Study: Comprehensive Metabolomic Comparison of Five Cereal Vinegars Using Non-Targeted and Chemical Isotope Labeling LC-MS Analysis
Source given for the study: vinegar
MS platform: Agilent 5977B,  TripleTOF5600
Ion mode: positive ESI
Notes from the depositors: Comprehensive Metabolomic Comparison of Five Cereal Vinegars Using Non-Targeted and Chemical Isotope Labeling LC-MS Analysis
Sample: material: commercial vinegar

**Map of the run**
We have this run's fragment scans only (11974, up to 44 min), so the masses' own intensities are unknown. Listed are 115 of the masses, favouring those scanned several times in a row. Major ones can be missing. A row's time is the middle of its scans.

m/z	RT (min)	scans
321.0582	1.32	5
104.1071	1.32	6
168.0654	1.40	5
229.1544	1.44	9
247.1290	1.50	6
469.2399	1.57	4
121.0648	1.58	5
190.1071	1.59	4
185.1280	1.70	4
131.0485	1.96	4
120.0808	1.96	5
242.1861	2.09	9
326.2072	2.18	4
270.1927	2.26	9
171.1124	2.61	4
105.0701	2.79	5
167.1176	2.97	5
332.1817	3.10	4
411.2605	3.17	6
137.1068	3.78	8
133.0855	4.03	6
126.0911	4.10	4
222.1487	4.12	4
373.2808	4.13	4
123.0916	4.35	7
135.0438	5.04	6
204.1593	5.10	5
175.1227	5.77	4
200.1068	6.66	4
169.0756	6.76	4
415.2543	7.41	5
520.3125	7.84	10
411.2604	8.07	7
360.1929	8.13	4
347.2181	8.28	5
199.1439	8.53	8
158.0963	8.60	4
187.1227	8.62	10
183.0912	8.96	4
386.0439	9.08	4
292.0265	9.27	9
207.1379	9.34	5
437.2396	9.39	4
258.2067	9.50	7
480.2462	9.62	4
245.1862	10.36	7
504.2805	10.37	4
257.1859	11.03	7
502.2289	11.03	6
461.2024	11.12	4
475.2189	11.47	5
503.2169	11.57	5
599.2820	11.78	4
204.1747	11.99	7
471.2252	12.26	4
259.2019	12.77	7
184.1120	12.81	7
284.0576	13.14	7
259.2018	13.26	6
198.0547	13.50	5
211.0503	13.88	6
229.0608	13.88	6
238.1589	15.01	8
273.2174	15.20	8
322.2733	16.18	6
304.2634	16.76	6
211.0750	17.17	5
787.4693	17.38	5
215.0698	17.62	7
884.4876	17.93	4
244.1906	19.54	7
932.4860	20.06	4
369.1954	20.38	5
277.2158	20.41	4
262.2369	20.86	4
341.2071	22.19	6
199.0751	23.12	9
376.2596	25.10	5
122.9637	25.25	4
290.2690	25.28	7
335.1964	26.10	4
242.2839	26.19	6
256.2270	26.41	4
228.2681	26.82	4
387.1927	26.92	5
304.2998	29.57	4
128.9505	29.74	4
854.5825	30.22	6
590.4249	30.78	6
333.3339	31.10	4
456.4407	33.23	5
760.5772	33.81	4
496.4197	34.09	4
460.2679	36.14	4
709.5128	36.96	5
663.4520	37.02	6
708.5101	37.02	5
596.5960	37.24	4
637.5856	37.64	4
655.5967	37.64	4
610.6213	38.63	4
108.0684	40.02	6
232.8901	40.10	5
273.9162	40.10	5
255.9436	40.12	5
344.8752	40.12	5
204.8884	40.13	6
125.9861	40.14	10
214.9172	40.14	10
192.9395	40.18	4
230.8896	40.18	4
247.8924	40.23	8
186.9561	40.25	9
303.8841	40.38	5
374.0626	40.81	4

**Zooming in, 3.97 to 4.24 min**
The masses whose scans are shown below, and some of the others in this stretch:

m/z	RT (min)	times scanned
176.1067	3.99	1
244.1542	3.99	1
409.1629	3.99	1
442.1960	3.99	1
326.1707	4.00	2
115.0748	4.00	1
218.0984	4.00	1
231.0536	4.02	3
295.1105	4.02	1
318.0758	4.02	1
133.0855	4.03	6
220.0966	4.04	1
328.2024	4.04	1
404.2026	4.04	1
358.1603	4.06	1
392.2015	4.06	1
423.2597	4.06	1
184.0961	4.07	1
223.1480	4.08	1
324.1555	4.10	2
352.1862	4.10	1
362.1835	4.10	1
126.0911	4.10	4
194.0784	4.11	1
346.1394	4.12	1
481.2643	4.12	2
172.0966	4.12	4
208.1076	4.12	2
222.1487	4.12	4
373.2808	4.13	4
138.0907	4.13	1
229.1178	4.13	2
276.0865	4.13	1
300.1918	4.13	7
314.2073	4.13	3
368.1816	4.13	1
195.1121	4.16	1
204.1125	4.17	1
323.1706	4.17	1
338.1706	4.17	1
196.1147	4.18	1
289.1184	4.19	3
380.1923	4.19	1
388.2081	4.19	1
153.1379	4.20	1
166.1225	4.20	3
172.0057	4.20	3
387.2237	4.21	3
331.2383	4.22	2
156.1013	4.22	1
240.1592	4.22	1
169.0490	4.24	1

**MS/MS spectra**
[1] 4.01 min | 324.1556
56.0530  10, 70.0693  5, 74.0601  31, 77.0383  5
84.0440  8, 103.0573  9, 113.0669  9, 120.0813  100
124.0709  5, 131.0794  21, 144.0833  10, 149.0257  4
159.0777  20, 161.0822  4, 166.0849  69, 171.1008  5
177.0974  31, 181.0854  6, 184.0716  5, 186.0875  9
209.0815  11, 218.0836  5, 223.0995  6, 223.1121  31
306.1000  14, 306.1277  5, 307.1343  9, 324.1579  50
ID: [M+H]+ of C15H21N3O5; probably Thr-Gly-Phe, CC(O)C(N)C(=O)NCC(=O)NC(Cc1ccccc1)C(=O)O or a near isomer. Estimated probability 0.71. Likely class: Polypeptides.
Peaks:
- 74.0601 = C3H8NO+
- 77.0383 = C6H5+
- 84.0440 = C4H6NO+
- 120.0813 = C8H10N+
- 159.0777 = C6H11N2O3+
- 181.0854 = C10H13O3+
- 184.0716 = C7H10N3O3+
- 186.0875 = C7H12N3O3+
- 209.0815 = C11H13O4+
- 223.1121 = C14H13N3+•
- 324.1579 = precursor

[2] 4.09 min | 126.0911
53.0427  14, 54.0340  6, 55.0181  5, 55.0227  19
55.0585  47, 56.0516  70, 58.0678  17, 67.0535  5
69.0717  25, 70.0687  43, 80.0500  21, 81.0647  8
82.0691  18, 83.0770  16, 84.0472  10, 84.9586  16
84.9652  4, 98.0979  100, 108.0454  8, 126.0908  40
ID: Likely formula C7H11NO ([M+H]+, ion C7H12NO+). Much of the strong signal is not assigned to this ion.

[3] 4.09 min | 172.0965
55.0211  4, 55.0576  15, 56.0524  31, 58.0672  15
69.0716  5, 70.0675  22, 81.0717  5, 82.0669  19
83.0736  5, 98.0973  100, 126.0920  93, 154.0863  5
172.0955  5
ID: Likely formula C8H13NO3 ([M+H]+, ion C8H14NO3+). Estimated probability 0.82.
Peaks:
- 98.0973 = C6H12N+ (C2H2O3 lost)
- 126.0920 = C7H12NO+ (CH2O2 lost)
- 154.0863 = C8H12NO2+ (H2O lost)
- 172.0955 = precursor

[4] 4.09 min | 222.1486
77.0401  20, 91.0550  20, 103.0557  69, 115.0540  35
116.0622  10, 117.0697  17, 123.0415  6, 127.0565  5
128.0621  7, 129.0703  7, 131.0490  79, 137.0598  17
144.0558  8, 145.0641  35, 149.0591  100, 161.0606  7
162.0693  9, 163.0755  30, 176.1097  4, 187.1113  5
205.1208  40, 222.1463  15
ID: Ion formula C13H20NO2+; adduct and structure open. Estimated probability 1.00. Likely class: Tetrahydroisoquinolines.
Peaks:
- 91.0550 = C7H7+
- 115.0540 = C9H7+
- 117.0697 = C9H9+
- 129.0703 = C10H9+
- 137.0598 = C8H9O2+ (C5H11N lost)
- 145.0641 = C10H9O+
- 149.0591 = C9H9O2+ (C4H11N lost)
- 163.0755 = C10H11O2+ (C3H9N lost)
- 187.1113 = C13H15O+ (H2O + NH3 lost)

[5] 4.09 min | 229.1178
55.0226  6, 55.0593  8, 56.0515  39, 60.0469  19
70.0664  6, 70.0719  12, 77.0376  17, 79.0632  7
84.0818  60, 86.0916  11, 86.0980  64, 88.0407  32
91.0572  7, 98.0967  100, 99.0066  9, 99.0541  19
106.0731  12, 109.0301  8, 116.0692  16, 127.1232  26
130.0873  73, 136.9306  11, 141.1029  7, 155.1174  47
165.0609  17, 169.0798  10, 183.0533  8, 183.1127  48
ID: Likely formula C10H16N2O4 ([M+H]+, ion C10H17N2O4+). Estimated probability 0.94. Likely class: Carboxylic acids and derivatives.
Peaks:
- 77.0376 = C6H5+
- 84.0818 = C5H10N+
- 98.0967 = C6H12N+
- 127.1232 = C7H15N2+
- 130.0873 = C6H12NO2+ (C4H5NO2 lost)
- 141.1029 = C7H13N2O+ (C3H4O3 lost)
- 155.1174 = C8H15N2O+ (C2H2O3 lost)
- 183.1127 = C9H15N2O2+ (CH2O2 lost)

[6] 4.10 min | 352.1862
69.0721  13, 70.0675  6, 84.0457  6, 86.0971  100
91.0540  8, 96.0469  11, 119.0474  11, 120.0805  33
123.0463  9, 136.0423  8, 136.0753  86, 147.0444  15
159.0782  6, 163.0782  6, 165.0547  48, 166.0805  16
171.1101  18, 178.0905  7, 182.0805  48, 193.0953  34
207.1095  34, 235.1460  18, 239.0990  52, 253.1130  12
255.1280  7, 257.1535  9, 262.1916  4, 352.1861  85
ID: Likely formula C17H25N3O5 ([M+H]+, ion C17H26N3O5+). Estimated probability 0.93. Likely class: Polypeptides.
Peaks:
- 86.0971 = C5H12N+
- 91.0540 = C7H7+
- 119.0474 = C6H5N3+•
- 120.0805 = C8H10N+
- 136.0753 = C8H10NO+
- 147.0444 = C9H7O2+
- 165.0547 = C9H9O3+
- 182.0805 = C9H12NO3+
- 235.1460 = C13H19N2O2+
- 262.1916 = C15H24N3O+ (C2H2O4 lost)
- 352.1861 = precursor
Structure candidates for C17H25N3O5 [M+H]+, most likely first:
- Leu-Gly-Tyr, CC(C)CC(N)C(=O)NCC(=O)NC(Cc1ccc(O)cc1)C(=O)O, p=51%
- Ile-Gly-Tyr, CCC(C)C(N)C(=O)NCC(=O)NC(Cc1ccc(O)cc1)C(=O)O, p=7%
- Gly-Leu-Tyr, CC(C)CC(NC(=O)CN)C(=O)NC(Cc1ccc(O)cc1)C(=O)O, p=4%
- not listed, p=38%

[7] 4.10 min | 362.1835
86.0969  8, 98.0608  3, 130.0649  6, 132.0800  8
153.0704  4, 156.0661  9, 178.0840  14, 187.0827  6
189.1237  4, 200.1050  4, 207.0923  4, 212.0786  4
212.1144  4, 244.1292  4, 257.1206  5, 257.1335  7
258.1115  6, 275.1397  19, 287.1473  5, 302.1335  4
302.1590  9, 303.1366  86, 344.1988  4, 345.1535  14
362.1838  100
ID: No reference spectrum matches. No formula scored well. Fragments with one fitting formula: 130.0649 C9H8N+, 86.0969 C5H12N+.

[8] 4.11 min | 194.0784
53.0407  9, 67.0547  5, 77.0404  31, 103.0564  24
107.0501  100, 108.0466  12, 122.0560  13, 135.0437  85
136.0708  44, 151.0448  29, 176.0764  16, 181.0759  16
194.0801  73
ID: Ion formula probably C8H13NNaO3+. Another ion of the same compound would help confirm this. Estimated probability 0.89.
Peaks:
- 67.0547 = C5H7+
- 107.0501 = C7H7O+
- 135.0437 = C8H7O2+
- 194.0801 = precursor

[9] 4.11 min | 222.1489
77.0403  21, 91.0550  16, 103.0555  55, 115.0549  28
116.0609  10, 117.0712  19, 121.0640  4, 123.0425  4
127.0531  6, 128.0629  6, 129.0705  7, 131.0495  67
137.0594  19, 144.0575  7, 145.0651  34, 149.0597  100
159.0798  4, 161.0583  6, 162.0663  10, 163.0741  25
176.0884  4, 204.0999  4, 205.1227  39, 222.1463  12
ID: Ion formula C13H20NO2+; adduct and structure open. Estimated probability 1.00. Likely class: Tetrahydroisoquinolines.
Peaks:
- 91.0550 = C7H7+
- 103.0555 = C8H7+
- 115.0549 = C9H7+
- 117.0712 = C9H9+
- 121.0640 = C8H9O+
- 129.0705 = C10H9+
- 137.0594 = C8H9O2+ (C5H11N lost)
- 145.0651 = C10H9O+
- 149.0597 = C9H9O2+ (C4H11N lost)
- 159.0798 = C11H11O+
- 205.1227 = C13H17O2+ (NH3 lost)

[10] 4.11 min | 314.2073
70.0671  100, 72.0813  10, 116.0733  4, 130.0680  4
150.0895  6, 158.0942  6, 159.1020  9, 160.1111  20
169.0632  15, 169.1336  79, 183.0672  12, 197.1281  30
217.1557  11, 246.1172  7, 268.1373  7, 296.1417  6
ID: Likely formula C15H27N3O4 ([M+H]+, ion C15H28N3O4+).

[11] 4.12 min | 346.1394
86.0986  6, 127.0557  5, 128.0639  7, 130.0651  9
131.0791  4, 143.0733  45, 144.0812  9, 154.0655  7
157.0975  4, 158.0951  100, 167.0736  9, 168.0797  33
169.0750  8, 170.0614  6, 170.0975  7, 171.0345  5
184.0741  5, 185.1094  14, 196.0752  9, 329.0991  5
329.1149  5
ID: Comes out with scan 1, and together they fit one molecule, C15H21N3O5, as [M+H]+ there and [M+Na]+ here. Going by this scan only: Likely formula C17H19N3O5 ([M+H]+, ion C17H20N3O5+). Estimated probability 0.96. Likely class: Carboxylic acids and derivatives.
Peaks:
- 130.0651 = C9H8N+
- 143.0733 = C10H9N+•
- 144.0812 = C10H10N+
- 154.0655 = C11H8N+
- 157.0975 = C7H13N2O2+
- 170.0614 = C11H8NO+
- 170.0975 = C12H12N+
- 196.0752 = C13H10NO+
- 329.1149 = C17H17N2O5+ (NH3 lost)
Structure candidates for C17H19N3O5 [M+H]+, most likely first:
- CC1NC(C(=O)NC(CC(=O)O)C(=O)O)Cc2c1[nH]c1ccccc21 (in silico), p=14%
- not listed, p=86%

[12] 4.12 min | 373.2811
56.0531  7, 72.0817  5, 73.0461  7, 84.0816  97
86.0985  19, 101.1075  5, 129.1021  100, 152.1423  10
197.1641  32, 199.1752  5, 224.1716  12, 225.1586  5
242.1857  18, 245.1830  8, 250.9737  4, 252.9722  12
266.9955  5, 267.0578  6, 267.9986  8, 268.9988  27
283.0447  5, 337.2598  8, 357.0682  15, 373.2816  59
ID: Likely formula C18H36N4O4 ([M+H]+, ion C18H37N4O4+). Estimated probability 0.97.
Peaks:
- 72.0817 = C4H10N+
- 84.0816 = C5H10N+
- 101.1075 = C5H13N2+
- 129.1021 = C6H13N2O+
- 197.1641 = C11H21N2O+
- 225.1586 = C12H21N2O2+
- 242.1857 = C12H24N3O2+
- 337.2598 = C18H33N4O2+ (2 H2O lost)
- 373.2816 = precursor

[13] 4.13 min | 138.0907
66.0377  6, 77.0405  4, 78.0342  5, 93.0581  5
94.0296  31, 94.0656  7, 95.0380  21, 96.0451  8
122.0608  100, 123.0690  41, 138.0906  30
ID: Likely formula C8H11NO ([M+H]+, ion C8H12NO+). Estimated probability 0.98.
Peaks:
- 78.0342 = C5H4N+ (C3H8O lost)
- 94.0296 = C5H4NO+ (C3H8 lost)
- 94.0656 = C6H8N+ (C2H4O lost)
- 96.0451 = C5H6NO+ (C3H6 lost)
- 122.0608 = C7H8NO+ (CH4 lost)
- 123.0690 = C7H9NO+•
- 138.0906 = precursor

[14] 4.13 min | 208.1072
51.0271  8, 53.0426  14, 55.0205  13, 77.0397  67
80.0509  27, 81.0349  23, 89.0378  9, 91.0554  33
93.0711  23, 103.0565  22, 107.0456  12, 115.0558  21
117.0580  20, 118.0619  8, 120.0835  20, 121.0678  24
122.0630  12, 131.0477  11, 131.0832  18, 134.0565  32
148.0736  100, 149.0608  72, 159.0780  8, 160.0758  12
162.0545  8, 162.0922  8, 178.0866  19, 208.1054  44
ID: Ion formula probably C10H14N3O2+. The call may need more than this one scan.

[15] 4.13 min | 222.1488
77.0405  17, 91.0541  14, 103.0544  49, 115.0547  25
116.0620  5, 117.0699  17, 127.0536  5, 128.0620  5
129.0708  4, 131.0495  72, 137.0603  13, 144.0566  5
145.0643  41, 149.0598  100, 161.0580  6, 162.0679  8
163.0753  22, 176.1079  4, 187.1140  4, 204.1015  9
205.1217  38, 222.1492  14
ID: Ion formula C13H20NO2+; adduct and structure open. Estimated probability 1.00. Likely class: Tetrahydroisoquinolines.
Peaks:
- 91.0541 = C7H7+
- 103.0544 = C8H7+
- 115.0547 = C9H7+
- 117.0699 = C9H9+
- 127.0536 = C10H7+
- 129.0708 = C10H9+
- 137.0603 = C8H9O2+ (C5H11N lost)
- 145.0643 = C10H9O+
- 149.0598 = C9H9O2+ (C4H11N lost)
- 163.0753 = C10H11O2+ (C3H9N lost)
- 176.1079 = C11H14NO+ (C2H6O lost)
- 205.1217 = C13H17O2+ (NH3 lost)
- 222.1492 = precursor

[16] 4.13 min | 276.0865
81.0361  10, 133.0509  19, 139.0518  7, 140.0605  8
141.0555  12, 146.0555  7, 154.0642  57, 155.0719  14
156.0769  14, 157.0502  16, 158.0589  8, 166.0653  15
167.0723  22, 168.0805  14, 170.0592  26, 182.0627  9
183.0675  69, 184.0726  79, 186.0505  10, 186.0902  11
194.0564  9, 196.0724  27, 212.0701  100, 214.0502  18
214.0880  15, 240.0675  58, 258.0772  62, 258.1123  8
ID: Formula only (level 4): C14H13NO5, [M+H]+.
Peaks:
- 141.0555 = C7H9O3+
- 154.0642 = C11H8N+
- 157.0502 = C7H9O4+
- 166.0653 = C12H8N+
- 167.0723 = C12H9N+•
- 168.0805 = C12H10N+
- 170.0592 = C11H8NO+
- 183.0675 = C12H9NO+•
- 196.0724 = C10H12O4+•
- 212.0701 = C13H10NO2+ (CH2O2 + H2O lost)
- 214.0502 = C12H8NO3+ (C2H6O2 lost)
- 214.0880 = C13H12NO2+ (CH2O3 lost)
- 240.0675 = C14H10NO3+ (2 H2O lost)
- 258.0772 = C14H12NO4+ (H2O lost)

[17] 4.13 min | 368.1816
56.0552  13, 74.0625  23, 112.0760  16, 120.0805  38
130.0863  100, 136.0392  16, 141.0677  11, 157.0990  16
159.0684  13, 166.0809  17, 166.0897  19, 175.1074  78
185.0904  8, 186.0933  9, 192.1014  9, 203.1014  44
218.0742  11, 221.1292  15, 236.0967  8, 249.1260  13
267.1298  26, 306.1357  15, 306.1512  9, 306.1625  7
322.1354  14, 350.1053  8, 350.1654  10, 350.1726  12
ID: Likely formula C17H25N3O6 ([M+H]+, ion C17H26N3O6+). Estimated probability 0.95. Likely class: Polypeptides.
Peaks:
- 112.0760 = C6H10NO+
- 120.0805 = C8H10N+
- 130.0863 = C6H12NO2+
- 136.0392 = C7H6NO2+
- 159.0684 = C10H9NO+•
- 175.1074 = C7H15N2O3+
- 192.1014 = C11H14NO2+
- 218.0742 = C16H10O+•
- 221.1292 = C12H17N2O2+
- 249.1260 = C16H15N3+•
- 306.1357 = C16H20NO5+ (CH6N2O lost)
- 350.1726 = C17H24N3O5+ (H2O lost)
Structure candidates for C17H25N3O6 [M+H]+, most likely first:
- Thr-Thr-Phe, CC(O)C(N)C(=O)NC(C(=O)NC(Cc1ccccc1)C(=O)O)C(C)O, p=52%
- not listed, p=48%

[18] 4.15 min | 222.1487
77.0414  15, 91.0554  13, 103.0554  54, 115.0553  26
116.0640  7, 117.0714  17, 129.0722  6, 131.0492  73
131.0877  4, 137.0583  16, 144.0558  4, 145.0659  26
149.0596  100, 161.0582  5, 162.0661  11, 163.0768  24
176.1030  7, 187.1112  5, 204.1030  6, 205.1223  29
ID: Ion formula C13H20NO2+; adduct and structure open. Estimated probability 1.00. Likely class: Tetrahydroisoquinolines.
Peaks:
- 91.0554 = C7H7+
- 103.0554 = C8H7+
- 115.0553 = C9H7+
- 145.0659 = C10H9O+
- 149.0596 = C9H9O2+ (C4H11N lost)
- 163.0768 = C10H11O2+ (C3H9N lost)
- 187.1112 = C13H15O+ (H2O + NH3 lost)
- 205.1223 = C13H17O2+ (NH3 lost)

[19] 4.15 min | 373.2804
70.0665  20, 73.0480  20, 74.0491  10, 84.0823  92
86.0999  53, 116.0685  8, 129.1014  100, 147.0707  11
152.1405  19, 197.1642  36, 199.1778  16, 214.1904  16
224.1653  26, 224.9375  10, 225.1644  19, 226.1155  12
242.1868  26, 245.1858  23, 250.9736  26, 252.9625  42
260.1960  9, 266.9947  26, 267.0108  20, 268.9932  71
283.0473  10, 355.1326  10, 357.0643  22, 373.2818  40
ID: Ion formula C18H37N4O4+; adduct and structure open. This scan alone may not settle the call. Much of the strong signal is not assigned to this ion.

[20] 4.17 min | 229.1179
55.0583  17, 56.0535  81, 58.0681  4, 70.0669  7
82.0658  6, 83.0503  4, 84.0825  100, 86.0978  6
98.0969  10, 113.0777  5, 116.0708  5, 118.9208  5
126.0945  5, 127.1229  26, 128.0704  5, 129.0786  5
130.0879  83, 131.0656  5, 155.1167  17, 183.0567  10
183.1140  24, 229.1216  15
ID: Ion formula C10H17N2O4+; adduct and structure open. This scan alone may not settle the call. Much of the strong signal is not assigned to this ion.

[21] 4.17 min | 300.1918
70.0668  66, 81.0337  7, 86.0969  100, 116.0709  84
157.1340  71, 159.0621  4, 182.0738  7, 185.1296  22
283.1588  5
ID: Likely formula C14H25N3O4 ([M+H]+, ion C14H26N3O4+). Estimated probability 0.97. Likely class: Carboxylic acids and derivatives.
Peaks:
- 81.0337 = C5H5O+
- 86.0969 = C5H12N+
- 116.0709 = C5H10NO2+
- 157.1340 = C8H17N2O+
- 185.1296 = C9H17N2O2+
Structure candidates for C14H25N3O4 [M+H]+, most likely first:
- Ala-Ile-Pro, CCC(C)C(NC(=O)C(C)N)C(=O)N1CCCC1C(=O)O, p=11%
- Ala-Leu-Pro, CC(C)CC(NC(=O)C(C)N)C(=O)N1CCCC1C(=O)O, p=9%
- not listed, p=80%

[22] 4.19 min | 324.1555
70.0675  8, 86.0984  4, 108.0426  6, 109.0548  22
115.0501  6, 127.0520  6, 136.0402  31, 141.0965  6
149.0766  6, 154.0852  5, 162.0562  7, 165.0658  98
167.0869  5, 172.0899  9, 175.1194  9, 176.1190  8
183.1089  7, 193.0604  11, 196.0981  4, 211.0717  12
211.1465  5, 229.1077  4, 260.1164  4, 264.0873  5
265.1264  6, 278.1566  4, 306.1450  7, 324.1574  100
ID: Ion formula probably C15H22N3O5+. Estimated probability 0.57. Likely class: Carboxylic acids and derivatives.
Peaks:
- 115.0501 = C4H7N2O2+
- 136.0402 = C7H6NO2+
- 162.0562 = C9H8NO2+
- 165.0658 = C8H9N2O2+
- 167.0869 = C13H11+
- 176.1190 = C10H14N3+
- 193.0604 = C9H9N2O3+
- 196.0981 = C10H14NO3+
- 211.0717 = C9H11N2O4+
- 229.1077 = C11H17O5+ (C4H5N3 lost)
- 264.0873 = C13H14NO5+ (C2H8N2 lost)
- 306.1450 = C15H20N3O4+ (H2O lost)
- 324.1574 = precursor

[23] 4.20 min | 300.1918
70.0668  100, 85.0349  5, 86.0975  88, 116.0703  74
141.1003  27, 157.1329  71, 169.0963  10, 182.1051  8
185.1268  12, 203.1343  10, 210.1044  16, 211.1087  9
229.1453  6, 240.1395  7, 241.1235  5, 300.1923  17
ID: Likely formula C14H25N3O4 ([M+H]+, ion C14H26N3O4+). Estimated probability 0.93. Likely class: Carboxylic acids and derivatives. This scan alone may not settle the call.
Peaks:
- 86.0975 = C5H12N+
- 116.0703 = C5H10NO2+
- 157.1329 = C8H17N2O+
- 169.0963 = C8H13N2O2+
- 211.1087 = C10H15N2O3+ (C4H11NO lost)
- 229.1453 = C12H21O4+ (C2H5N3 lost)
- 300.1923 = precursor
Structure candidates for C14H25N3O4 [M+H]+, most likely first:
- Ala-Ile-Pro, CCC(C)C(NC(=O)C(C)N)C(=O)N1CCCC1C(=O)O, p=10%
- Ala-Leu-Pro, CC(C)CC(NC(=O)C(C)N)C(=O)N1CCCC1C(=O)O, p=8%
- not listed, p=82%

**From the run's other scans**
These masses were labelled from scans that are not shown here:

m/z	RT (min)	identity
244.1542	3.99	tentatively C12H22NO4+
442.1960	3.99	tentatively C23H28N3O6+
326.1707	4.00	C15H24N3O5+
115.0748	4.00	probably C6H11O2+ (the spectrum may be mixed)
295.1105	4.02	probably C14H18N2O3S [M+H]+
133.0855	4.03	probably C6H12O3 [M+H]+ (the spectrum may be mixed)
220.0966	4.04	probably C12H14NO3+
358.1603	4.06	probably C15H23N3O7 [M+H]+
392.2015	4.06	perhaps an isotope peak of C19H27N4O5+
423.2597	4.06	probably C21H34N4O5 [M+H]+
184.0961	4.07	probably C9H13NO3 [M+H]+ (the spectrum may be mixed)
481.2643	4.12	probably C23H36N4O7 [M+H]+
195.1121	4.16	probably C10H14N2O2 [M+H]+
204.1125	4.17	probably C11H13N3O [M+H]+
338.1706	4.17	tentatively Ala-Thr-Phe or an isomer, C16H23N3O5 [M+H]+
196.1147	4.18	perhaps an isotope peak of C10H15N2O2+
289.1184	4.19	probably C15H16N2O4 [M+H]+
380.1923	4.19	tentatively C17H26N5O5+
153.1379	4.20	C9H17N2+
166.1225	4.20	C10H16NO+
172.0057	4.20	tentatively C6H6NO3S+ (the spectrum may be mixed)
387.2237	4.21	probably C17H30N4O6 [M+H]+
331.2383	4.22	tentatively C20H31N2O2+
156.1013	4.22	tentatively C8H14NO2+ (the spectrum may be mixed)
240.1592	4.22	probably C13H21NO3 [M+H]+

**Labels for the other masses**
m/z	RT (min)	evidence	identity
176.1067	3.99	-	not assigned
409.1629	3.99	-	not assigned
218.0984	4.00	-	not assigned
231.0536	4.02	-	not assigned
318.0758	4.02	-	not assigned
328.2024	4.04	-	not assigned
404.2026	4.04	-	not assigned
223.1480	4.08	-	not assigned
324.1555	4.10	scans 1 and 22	likely Thr-Gly-Phe or an isomer, C15H21N3O5 [M+H]+
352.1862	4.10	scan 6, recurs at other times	probably C17H25N3O5 [M+H]+ (perhaps background, or a peak's tail)
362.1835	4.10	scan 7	not assigned
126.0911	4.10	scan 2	probably C7H11NO [M+H]+ (the spectrum may be mixed)
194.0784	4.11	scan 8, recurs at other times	tentatively C8H13NNaO3+ (perhaps background, or a peak's tail)
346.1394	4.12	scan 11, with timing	probably C17H19N3O5 [M+H]+, though it may just be [M+Na]+ of the molecule that gives 324.1555 (likely Thr-Gly-Phe or an isomer)
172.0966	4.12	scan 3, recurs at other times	probably C8H13NO3 [M+H]+ (perhaps background, or a peak's tail)
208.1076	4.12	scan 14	tentatively C10H14N3O2+
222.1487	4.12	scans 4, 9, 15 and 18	C13H20NO2+
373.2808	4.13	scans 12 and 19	probably C18H36N4O4 [M+H]+
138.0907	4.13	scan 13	probably C8H11NO [M+H]+
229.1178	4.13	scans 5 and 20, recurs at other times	probably C10H16N2O4 [M+H]+ (perhaps background, or a peak's tail)
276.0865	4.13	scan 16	probably C14H13NO5 [M+H]+
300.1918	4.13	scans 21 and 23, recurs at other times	probably C14H25N3O4 [M+H]+ (perhaps background, or a peak's tail)
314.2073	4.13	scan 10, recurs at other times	probably C15H27N3O4 [M+H]+ (perhaps background, or a peak's tail)
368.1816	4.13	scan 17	probably C17H25N3O6 [M+H]+
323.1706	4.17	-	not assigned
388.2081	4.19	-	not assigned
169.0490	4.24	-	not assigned